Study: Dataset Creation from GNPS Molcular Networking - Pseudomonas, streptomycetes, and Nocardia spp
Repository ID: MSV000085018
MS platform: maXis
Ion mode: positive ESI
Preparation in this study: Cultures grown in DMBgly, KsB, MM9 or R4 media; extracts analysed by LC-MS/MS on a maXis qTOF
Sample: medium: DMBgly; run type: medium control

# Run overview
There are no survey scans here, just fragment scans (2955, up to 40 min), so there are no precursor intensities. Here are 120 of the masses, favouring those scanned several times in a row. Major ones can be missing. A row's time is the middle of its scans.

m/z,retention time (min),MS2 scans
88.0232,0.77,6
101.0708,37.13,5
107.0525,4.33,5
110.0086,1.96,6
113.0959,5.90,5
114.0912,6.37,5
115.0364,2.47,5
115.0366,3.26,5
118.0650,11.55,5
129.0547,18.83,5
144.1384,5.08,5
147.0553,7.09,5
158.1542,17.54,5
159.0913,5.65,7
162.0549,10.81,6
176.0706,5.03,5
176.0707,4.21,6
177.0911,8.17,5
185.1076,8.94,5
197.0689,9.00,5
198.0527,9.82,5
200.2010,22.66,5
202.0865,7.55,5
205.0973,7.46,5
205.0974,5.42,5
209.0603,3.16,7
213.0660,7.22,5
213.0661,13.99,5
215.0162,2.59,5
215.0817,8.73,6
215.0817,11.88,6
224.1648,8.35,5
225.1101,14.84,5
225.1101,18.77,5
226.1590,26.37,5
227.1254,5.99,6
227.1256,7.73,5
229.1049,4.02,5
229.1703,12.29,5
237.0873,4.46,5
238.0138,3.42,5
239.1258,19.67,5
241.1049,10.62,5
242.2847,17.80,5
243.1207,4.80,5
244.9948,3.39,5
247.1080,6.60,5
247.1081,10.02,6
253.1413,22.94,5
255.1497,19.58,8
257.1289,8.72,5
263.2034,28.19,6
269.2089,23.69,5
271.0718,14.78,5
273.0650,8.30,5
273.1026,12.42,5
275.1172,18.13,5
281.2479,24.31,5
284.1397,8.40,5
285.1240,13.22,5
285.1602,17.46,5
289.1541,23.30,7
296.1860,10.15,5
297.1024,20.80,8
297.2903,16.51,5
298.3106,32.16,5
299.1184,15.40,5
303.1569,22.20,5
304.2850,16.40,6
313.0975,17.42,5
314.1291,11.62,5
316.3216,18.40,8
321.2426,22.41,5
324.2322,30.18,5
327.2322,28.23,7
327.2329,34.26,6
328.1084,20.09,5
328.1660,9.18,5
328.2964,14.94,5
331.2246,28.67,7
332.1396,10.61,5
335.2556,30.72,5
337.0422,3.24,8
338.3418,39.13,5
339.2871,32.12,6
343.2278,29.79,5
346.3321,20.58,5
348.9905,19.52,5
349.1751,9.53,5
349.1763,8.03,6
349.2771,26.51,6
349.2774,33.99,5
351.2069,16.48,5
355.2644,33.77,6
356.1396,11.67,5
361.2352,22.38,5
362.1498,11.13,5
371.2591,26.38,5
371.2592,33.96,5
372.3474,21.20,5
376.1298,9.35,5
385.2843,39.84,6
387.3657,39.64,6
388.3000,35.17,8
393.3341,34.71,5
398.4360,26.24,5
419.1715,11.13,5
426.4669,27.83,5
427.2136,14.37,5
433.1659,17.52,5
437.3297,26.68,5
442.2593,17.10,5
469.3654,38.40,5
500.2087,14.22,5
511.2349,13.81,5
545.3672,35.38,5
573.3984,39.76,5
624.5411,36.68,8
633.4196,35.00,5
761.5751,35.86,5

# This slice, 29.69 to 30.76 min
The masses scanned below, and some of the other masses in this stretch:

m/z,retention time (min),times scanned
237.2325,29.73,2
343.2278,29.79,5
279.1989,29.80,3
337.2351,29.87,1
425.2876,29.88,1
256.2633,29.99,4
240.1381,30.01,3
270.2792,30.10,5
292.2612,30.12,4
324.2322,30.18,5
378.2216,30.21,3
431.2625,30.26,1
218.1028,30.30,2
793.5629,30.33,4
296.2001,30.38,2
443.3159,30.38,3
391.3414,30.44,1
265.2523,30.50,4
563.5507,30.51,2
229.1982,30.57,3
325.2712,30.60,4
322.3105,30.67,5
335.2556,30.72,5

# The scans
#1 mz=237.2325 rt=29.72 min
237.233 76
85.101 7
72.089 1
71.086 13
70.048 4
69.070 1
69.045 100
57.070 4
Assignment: Likely formula C15H28N2 ([M+H]+, ion C15H29N2+). Class: Azoles.
Peaks:
69.045 C3H5N2+
71.086 C5H11+
85.101 C6H13+
237.233 precursor
Candidates for C15H28N2 [M+H]+, with the chance of each:
1-dodecylimidazole, CCCCCCCCCCCCn1ccnc1 (0.48)
none of these (0.52)

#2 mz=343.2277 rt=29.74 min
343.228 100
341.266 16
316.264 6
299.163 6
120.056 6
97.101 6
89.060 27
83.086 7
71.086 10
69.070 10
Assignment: Tentative composition C22H31O3+.
Peaks:
69.070 C5H9+
71.086 C5H11+
83.086 C6H11+
97.101 C7H13+
120.056 C8H8O+•
343.228 precursor
Candidates for C22H30O3 [M+H]+, with the chance of each:
siccanin, Cc1cc(O)c2c(c1)OC1(C)CCC3C(C)(C)CCCC34COC2C14 (0.25)
none of these (0.75)

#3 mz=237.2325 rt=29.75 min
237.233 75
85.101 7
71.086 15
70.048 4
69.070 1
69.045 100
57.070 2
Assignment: Likely formula C15H28N2 ([M+H]+, ion C15H29N2+).
Peaks:
69.045 C3H5N2+
71.086 C5H11+
85.101 C6H13+
237.233 precursor
Candidates for C15H28N2 [M+H]+, with the chance of each:
1-dodecylimidazole, CCCCCCCCCCCCn1ccnc1 (0.48)
none of these (0.52)

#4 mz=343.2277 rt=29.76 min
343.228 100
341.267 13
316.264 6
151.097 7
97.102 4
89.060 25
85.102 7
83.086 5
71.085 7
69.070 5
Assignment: By mass alone: 97.102 C7H13+, 89.060 C4H9O2+, 85.102 C6H13+, 83.086 C6H11+, 71.085 C5H11+, 69.070 C5H9+.

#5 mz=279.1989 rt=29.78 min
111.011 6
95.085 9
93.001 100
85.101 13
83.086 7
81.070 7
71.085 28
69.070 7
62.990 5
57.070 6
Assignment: Tentative composition C14H31O3S+.
Peaks:
57.070 C4H9+
62.990 CH3OS+
69.070 C5H9+
71.085 C5H11+
81.070 C6H9+
83.086 C6H11+
85.101 C6H13+
93.001 C2H5O2S+
95.085 C7H11+
111.011 C2H7O3S+

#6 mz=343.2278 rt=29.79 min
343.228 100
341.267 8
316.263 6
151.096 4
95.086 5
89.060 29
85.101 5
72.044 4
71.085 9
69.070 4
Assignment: By mass alone: 95.086 C7H11+, 89.060 C4H9O2+, 85.101 C6H13+, 72.044 C3H6NO+, 71.085 C5H11+, 69.070 C5H9+.

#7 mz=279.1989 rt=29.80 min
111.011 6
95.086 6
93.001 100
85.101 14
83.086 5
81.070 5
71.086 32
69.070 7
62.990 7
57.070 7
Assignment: Tentative composition C14H31O3S+.
Peaks:
57.070 C4H9+
62.990 CH3OS+
69.070 C5H9+
71.086 C5H11+
81.070 C6H9+
83.086 C6H11+
85.101 C6H13+
93.001 C2H5O2S+
95.086 C7H11+
111.011 C2H7O3S+

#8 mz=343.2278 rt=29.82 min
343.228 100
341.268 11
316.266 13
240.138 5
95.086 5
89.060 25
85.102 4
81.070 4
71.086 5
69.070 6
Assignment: By mass alone: 95.086 C7H11+, 89.060 C4H9O2+, 85.102 C6H13+, 81.070 C6H9+, 71.086 C5H11+, 69.070 C5H9+.

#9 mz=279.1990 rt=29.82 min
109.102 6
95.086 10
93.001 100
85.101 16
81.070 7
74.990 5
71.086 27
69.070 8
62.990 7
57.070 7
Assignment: Tentative composition C14H31O3S+.
Peaks:
57.070 C4H9+
62.990 CH3OS+
69.070 C5H9+
71.086 C5H11+
74.990 C2H3OS+
81.070 C6H9+
85.101 C6H13+
93.001 C2H5O2S+
95.086 C7H11+
109.102 C8H13+

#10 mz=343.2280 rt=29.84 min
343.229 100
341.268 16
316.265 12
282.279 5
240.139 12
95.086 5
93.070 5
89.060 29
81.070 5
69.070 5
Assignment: By mass alone: 95.086 C7H11+, 93.070 C7H9+, 89.060 C4H9O2+, 81.070 C6H9+, 69.070 C5H9+.

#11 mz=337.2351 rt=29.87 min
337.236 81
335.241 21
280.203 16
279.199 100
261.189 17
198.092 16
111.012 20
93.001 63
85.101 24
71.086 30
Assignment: Ion formula C18H34NaO4+; adduct and structure open. A better scan would help confirm this. Much of the strong signal is not assigned to this ion.

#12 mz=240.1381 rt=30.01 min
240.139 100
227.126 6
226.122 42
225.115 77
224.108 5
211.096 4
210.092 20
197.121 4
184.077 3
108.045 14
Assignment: Ion formula C16H18NO+; adduct and structure open.
Peaks:
108.045 C6H6NO+
210.092 C14H12NO+
224.108 C15H14NO+
225.115 C15H15NO+•
226.122 C15H16NO+
240.139 precursor

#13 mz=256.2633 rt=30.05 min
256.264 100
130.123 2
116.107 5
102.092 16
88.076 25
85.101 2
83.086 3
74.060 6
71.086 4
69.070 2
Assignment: Putatively Palmitamide (C16H33NO, [M+H]+): CCCCCCCCCCCCCCCC(N)=O Shorthand FA 16:0 amide. Branching and double-bond position are not determined by this spectrum. Class: Lipids and lipid-like molecules > Fatty Acyls.
Peaks:
69.070 C5H9+
71.086 C5H11+
74.060 C3H8NO+
83.086 C6H11+
85.101 C6H13+
88.076 C4H10NO+
102.092 C5H12NO+
116.107 C6H14NO+
130.123 C7H16NO+
256.264 precursor

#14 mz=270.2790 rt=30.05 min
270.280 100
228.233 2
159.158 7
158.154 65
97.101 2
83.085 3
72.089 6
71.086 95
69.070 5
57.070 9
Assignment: Likely formula C17H35NO ([M+H]+, ion C17H36NO+).
Peaks:
57.070 C4H9+
69.070 C5H9+
71.086 C5H11+
158.154 C9H20NO+
270.280 precursor
Candidates for C17H35NO [M+H]+, with the chance of each:
N,N-bis(2-ethylhexyl)formamide, CCCCC(CC)CN(C=O)CC(CC)CCCC (0.17)
N,N-dioctylformamide, CCCCCCCCN(C=O)CCCCCCCC (0.06)
N-octylnonanamide, CCCCCCCCNC(=O)CCCCCCCC (0.04)
none of these (0.73)

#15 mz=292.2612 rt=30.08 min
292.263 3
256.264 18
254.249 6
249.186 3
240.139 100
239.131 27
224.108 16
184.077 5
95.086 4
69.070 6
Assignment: Appears at about the same time as scan 14, and the two masses fit one molecule, C17H35NO, as [M+H]+ there and [M+Na]+ here. So this ion is probably C17H35NNaO+.

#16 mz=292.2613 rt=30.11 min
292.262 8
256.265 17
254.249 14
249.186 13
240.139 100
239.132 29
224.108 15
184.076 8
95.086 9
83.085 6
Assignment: Elutes with scan 14, and the two masses fit one molecule, C17H35NO, as [M+H]+ there and [M+Na]+ here. So this ion is probably C17H35NNaO+.

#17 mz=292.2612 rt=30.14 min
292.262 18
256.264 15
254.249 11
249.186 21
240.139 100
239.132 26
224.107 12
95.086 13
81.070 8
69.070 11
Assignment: Appears at about the same time as scan 14, and the two masses fit one molecule, C17H35NO, as [M+H]+ there and [M+Na]+ here. The ion is then C17H35NNaO+.

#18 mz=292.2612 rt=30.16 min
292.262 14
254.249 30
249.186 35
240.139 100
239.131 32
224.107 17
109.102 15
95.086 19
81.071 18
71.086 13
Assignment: Comes out with scan 14, and together they fit one molecule, C17H35NO, as [M+H]+ there and [M+Na]+ here. The ion is then C17H35NNaO+.

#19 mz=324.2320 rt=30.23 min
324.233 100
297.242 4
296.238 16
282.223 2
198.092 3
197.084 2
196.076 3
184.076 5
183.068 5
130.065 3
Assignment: Precursor ion composition C22H30NO+; no structure assigned.
Peaks:
130.065 C9H8N+
183.068 C12H9NO+•
184.076 C12H10NO+
196.076 C13H10NO+
197.084 C13H11NO+•
198.092 C13H12NO+
282.223 C20H28N+
296.238 C21H30N+
324.233 precursor

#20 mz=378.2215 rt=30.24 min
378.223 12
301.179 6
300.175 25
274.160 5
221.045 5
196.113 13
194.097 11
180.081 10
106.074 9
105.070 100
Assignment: Likely formula C28H27N ([M+H]+, ion C28H28N+). Class: Benzene and substituted derivatives.
Peaks:
105.070 C8H9+
180.081 C13H10N+
194.097 C14H12N+
196.113 C14H14N+
274.160 C20H20N+
300.175 C22H22N+
378.223 precursor
Candidates for C28H27N [M+H]+, with the chance of each:
4-(1-phenylethyl)-N-[4-(1-phenylethyl)phenyl]aniline, CC(c1ccccc1)c1ccc(Nc2ccc(C(C)c3ccccc3)cc2)cc1 (0.30)
2-(1-phenylethyl)-N-[2-(1-phenylethyl)phenyl]aniline, CC(c1ccccc1)c1ccccc1Nc1ccccc1C(C)c1ccccc1 (0.11)
3-(1-phenylethyl)-N-[3-(1-phenylethyl)phenyl]aniline, CC(c1ccccc1)c1cccc(Nc2cccc(C(C)c3ccccc3)c2)c1 (0.06)
none of these (0.53)

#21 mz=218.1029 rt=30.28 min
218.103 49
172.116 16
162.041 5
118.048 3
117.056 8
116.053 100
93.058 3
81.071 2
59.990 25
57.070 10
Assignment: Likely formula C10H19NS2 ([M+H]+, ion C10H20NS2+).
Peaks:
57.070 C4H9+
59.990 CH2NS+
116.053 C5H10NS+
162.041 C6H12NS2+
172.116 C9H18NS+
218.103 precursor

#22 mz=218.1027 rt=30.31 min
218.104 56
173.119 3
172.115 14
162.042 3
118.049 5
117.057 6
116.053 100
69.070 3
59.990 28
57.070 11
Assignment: Likely formula C10H19NS2 ([M+H]+, ion C10H20NS2+).
Peaks:
57.070 C4H9+
59.990 CH2NS+
116.053 C5H10NS+
172.115 C9H18NS+
218.104 precursor

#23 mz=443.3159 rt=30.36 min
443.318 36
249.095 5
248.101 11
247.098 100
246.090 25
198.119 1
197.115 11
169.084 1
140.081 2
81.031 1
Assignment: Ranked ion formulas (unconfirmed): C28H43O4+ 0.49.

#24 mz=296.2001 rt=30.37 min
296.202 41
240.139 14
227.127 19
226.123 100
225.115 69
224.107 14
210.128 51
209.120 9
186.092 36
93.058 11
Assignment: Tentative composition C20H26NO+.
Peaks:
93.058 C6H7N+•
186.092 C12H12NO+
210.128 C15H16N+
224.107 C15H14NO+
225.115 C15H15NO+•
226.123 C15H16NO+
240.139 C16H18NO+
296.202 precursor

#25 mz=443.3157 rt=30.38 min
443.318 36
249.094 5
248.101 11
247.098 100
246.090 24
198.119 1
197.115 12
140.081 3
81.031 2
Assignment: Ranked ion formulas (unconfirmed): C28H43O4+ 0.56. If right, neutral C28H42O4, [M+H]+.

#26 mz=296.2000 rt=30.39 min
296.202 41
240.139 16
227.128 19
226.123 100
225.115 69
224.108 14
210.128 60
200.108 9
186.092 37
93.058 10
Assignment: Tentative composition C20H26NO+.
Peaks:
93.058 C6H7N+•
186.092 C12H12NO+
200.108 C13H14NO+
210.128 C15H16N+
224.108 C15H14NO+
225.115 C15H15NO+•
226.123 C15H16NO+
240.139 C16H18NO+
296.202 precursor

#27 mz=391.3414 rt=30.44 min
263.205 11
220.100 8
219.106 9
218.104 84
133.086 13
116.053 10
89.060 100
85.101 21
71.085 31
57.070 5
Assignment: Likely formula C22H46O5 ([M+H]+, ion C22H47O5+). A better scan would help confirm this.
Peaks:
57.070 C4H9+
71.085 C5H11+
85.101 C6H13+
Candidates for C22H46O5 [M+H]+, with the chance of each:
2-[2-[2-(2-tetradecoxyethoxy)ethoxy]ethoxy]ethanol, CCCCCCCCCCCCCCOCCOCCOCCOCCO (0.31)
2-[2-(2-methoxy-3-tetradecoxypropoxy)ethoxy]ethanol, CCCCCCCCCCCCCCOCC(COCCOCCO)OC (0.12)
2-[2-[2-(2-tetradecan-6-yloxyethoxy)ethoxy]ethoxy]ethanol, CCCCCCCCC(CCCCC)OCCOCCOCCOCCO (0.04)
2-[2-[2-(2-tetradecan-7-yloxyethoxy)ethoxy]ethoxy]ethanol, CCCCCCCC(CCCCCC)OCCOCCOCCOCCO (0.03)
none of these (0.50)

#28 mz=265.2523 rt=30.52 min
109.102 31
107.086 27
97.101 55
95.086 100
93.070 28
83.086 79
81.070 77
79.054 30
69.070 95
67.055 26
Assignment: Ion formula C18H33O+; adduct and structure open. Class: Fatty Acyls.
Peaks:
67.055 C5H7+
69.070 C5H9+
79.054 C6H7+
81.070 C6H9+
83.086 C6H11+
93.070 C7H9+
95.086 C7H11+
97.101 C7H13+
107.086 C8H11+
109.102 C8H13+

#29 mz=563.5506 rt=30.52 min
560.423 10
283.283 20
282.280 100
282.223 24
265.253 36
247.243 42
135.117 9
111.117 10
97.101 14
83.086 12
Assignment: Ion formula C36H71N2O2+; adduct and structure open. Class: Fatty Acyls.
Peaks:
83.086 C6H11+
97.101 C7H13+
111.117 C8H15+
135.117 C10H15+
247.243 C18H31+
265.253 C18H33O+
282.280 C18H36NO+

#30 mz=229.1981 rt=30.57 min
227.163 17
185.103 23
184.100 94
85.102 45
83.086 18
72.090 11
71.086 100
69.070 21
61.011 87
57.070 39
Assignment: Ion formula C14H29S+; adduct and structure open.
Peaks:
57.070 C4H9+
61.011 C2H5S+
69.070 C5H9+
71.086 C5H11+
83.086 C6H11+
85.102 C6H13+
Candidates for C14H28S [M+H]+, with the chance of each:
1-ethenylsulfanyldodecane, C=CSCCCCCCCCCCCC (0.12)
none of these (0.88)

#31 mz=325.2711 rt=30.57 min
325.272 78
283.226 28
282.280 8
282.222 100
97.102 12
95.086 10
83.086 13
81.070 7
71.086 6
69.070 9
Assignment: Tentative composition C18H38NaO3+.

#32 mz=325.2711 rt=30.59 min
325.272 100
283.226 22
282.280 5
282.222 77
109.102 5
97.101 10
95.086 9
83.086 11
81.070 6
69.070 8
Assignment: Tentative composition C18H38NaO3+.

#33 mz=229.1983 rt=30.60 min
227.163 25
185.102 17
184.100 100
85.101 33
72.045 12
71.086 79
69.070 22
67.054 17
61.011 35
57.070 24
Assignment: Tentative composition C14H29S+. A better scan would help confirm this.
Peaks:
57.070 C4H9+
61.011 C2H5S+
67.054 C5H7+
69.070 C5H9+
71.086 C5H11+
85.101 C6H13+

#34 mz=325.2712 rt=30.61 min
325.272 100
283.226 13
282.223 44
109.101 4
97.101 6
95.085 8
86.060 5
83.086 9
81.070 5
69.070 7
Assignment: Tentative composition C18H38NaO3+.

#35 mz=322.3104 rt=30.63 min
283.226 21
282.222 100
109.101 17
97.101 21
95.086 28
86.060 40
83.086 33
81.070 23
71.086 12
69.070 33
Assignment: Ion formula C21H40NO+; adduct and structure open.
Peaks:
69.070 C5H9+
71.086 C5H11+
81.070 C6H9+
83.086 C6H11+
86.060 C4H8NO+
95.086 C7H11+
97.101 C7H13+
109.101 C8H13+

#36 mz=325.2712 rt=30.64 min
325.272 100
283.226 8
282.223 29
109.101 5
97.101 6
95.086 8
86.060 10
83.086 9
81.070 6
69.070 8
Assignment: Tentative composition C18H38NaO3+.

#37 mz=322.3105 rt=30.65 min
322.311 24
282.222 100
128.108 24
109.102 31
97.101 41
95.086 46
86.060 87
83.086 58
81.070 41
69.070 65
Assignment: Ion formula C21H40NO+; adduct and structure open. Class: Fatty Acyls.
Peaks:
69.070 C5H9+
81.070 C6H9+
83.086 C6H11+
86.060 C4H8NO+
95.086 C7H11+
97.101 C7H13+
109.102 C8H13+
128.108 C7H14NO+
322.311 precursor

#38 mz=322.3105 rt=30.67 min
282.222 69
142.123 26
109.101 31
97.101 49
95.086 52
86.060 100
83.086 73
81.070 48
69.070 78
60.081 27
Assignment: [M+H]+ of C21H39NO; a weak lead is N-propan-2-yloctadeca-9,12-dienamide, CCCCCC=CCC=CCCCCCCCC(=O)NC(C)C or something close to it. Class: Fatty Acyls.
Peaks:
60.081 C3H10N+
69.070 C5H9+
81.070 C6H9+
83.086 C6H11+
86.060 C4H8NO+
95.086 C7H11+
97.101 C7H13+
109.101 C8H13+
142.123 C8H16NO+
Candidates for C21H39NO [M+H]+, with the chance of each:
N-propan-2-yloctadeca-9,12-dienamide, CCCCCC=CCC=CCCCCCCCC(=O)NC(C)C (0.29)
N-propyloctadeca-9,12-dienamide, CCCCCC=CCC=CCCCCCCCC(=O)NCCC (0.04)
none of these (0.67)

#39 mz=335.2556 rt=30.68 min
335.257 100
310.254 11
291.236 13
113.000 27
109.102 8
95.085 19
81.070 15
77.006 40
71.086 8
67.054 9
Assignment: By mass alone: 109.102 C8H13+, 95.085 C7H11+, 81.070 C6H9+, 71.086 C5H11+, 67.054 C5H7+.

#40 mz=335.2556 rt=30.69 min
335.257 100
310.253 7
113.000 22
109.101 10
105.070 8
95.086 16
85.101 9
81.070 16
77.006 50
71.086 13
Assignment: By mass alone: 109.101 C8H13+, 105.070 C8H9+, 95.086 C7H11+, 85.101 C6H13+, 81.070 C6H9+, 71.086 C5H11+.

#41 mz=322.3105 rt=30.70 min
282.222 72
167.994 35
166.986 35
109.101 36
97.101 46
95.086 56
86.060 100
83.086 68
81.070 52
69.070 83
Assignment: [M+H]+ of C21H39NO; a weak lead is N-propan-2-yloctadeca-9,12-dienamide, CCCCCC=CCC=CCCCCCCCC(=O)NC(C)C or something close to it.
Peaks:
69.070 C5H9+
81.070 C6H9+
83.086 C6H11+
86.060 C4H8NO+
95.086 C7H11+
97.101 C7H13+
109.101 C8H13+
Candidates for C21H39NO [M+H]+, with the chance of each:
N-propan-2-yloctadeca-9,12-dienamide, CCCCCC=CCC=CCCCCCCCC(=O)NC(C)C (0.29)
N-propyloctadeca-9,12-dienamide, CCCCCC=CCC=CCCCCCCCC(=O)NCCC (0.04)
none of these (0.67)

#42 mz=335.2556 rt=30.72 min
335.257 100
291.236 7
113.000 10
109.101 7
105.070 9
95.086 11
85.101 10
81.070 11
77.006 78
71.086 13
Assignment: By mass alone: 109.101 C8H13+, 105.070 C8H9+, 95.086 C7H11+, 85.101 C6H13+, 81.070 C6H9+, 71.086 C5H11+.

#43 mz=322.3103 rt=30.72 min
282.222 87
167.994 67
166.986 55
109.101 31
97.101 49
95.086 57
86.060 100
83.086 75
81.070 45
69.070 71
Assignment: [M+H]+ of C21H39NO; a weak lead is N-propan-2-yloctadeca-9,12-dienamide, CCCCCC=CCC=CCCCCCCCC(=O)NC(C)C or something close to it. Class: Fatty Acyls.
Peaks:
69.070 C5H9+
81.070 C6H9+
83.086 C6H11+
86.060 C4H8NO+
95.086 C7H11+
97.101 C7H13+
109.101 C8H13+
Candidates for C21H39NO [M+H]+, with the chance of each:
N-propan-2-yloctadeca-9,12-dienamide, CCCCCC=CCC=CCCCCCCCC(=O)NC(C)C (0.29)
N-propyloctadeca-9,12-dienamide, CCCCCC=CCC=CCCCCCCCC(=O)NCCC (0.04)
none of these (0.67)

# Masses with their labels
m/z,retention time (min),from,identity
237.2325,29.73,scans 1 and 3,probably C15H28N2 [M+H]+
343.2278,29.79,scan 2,tentatively C22H31O3+
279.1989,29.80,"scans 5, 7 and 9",tentatively C14H31O3S+
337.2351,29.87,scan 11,probably C18H34NaO4+ (the spectrum may be mixed)
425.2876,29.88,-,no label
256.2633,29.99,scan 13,"putatively Palmitamide or an isomer, C16H33NO [M+H]+, usually a lab contaminant"
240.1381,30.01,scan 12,C16H18NO+
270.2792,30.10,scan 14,probably C17H35NO [M+H]+
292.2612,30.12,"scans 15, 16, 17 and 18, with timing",probably [M+Na]+ of the molecule that gives 270.2792 (C17H35NO)
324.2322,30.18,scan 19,C22H30NO+
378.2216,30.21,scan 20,probably C28H27N [M+H]+
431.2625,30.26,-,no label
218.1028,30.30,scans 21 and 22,probably C10H19NS2 [M+H]+
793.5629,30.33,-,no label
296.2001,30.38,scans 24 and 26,tentatively C20H26NO+
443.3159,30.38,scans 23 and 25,no label
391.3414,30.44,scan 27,probably C22H46O5 [M+H]+
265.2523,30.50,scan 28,C18H33O+
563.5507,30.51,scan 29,C36H71N2O2+
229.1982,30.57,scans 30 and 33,C14H29S+
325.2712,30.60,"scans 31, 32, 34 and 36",tentatively C18H38NaO3+
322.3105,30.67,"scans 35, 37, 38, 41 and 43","tentatively N-propan-2-yloctadeca-9,12-dienamide or an isomer, C21H39NO [M+H]+"
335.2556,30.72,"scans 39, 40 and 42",no label

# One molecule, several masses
- At 30.10 min, 2 masses probably come from one molecule, C17H35NO: 270.2792 [M+H]+ and 292.2612 [M+Na]+.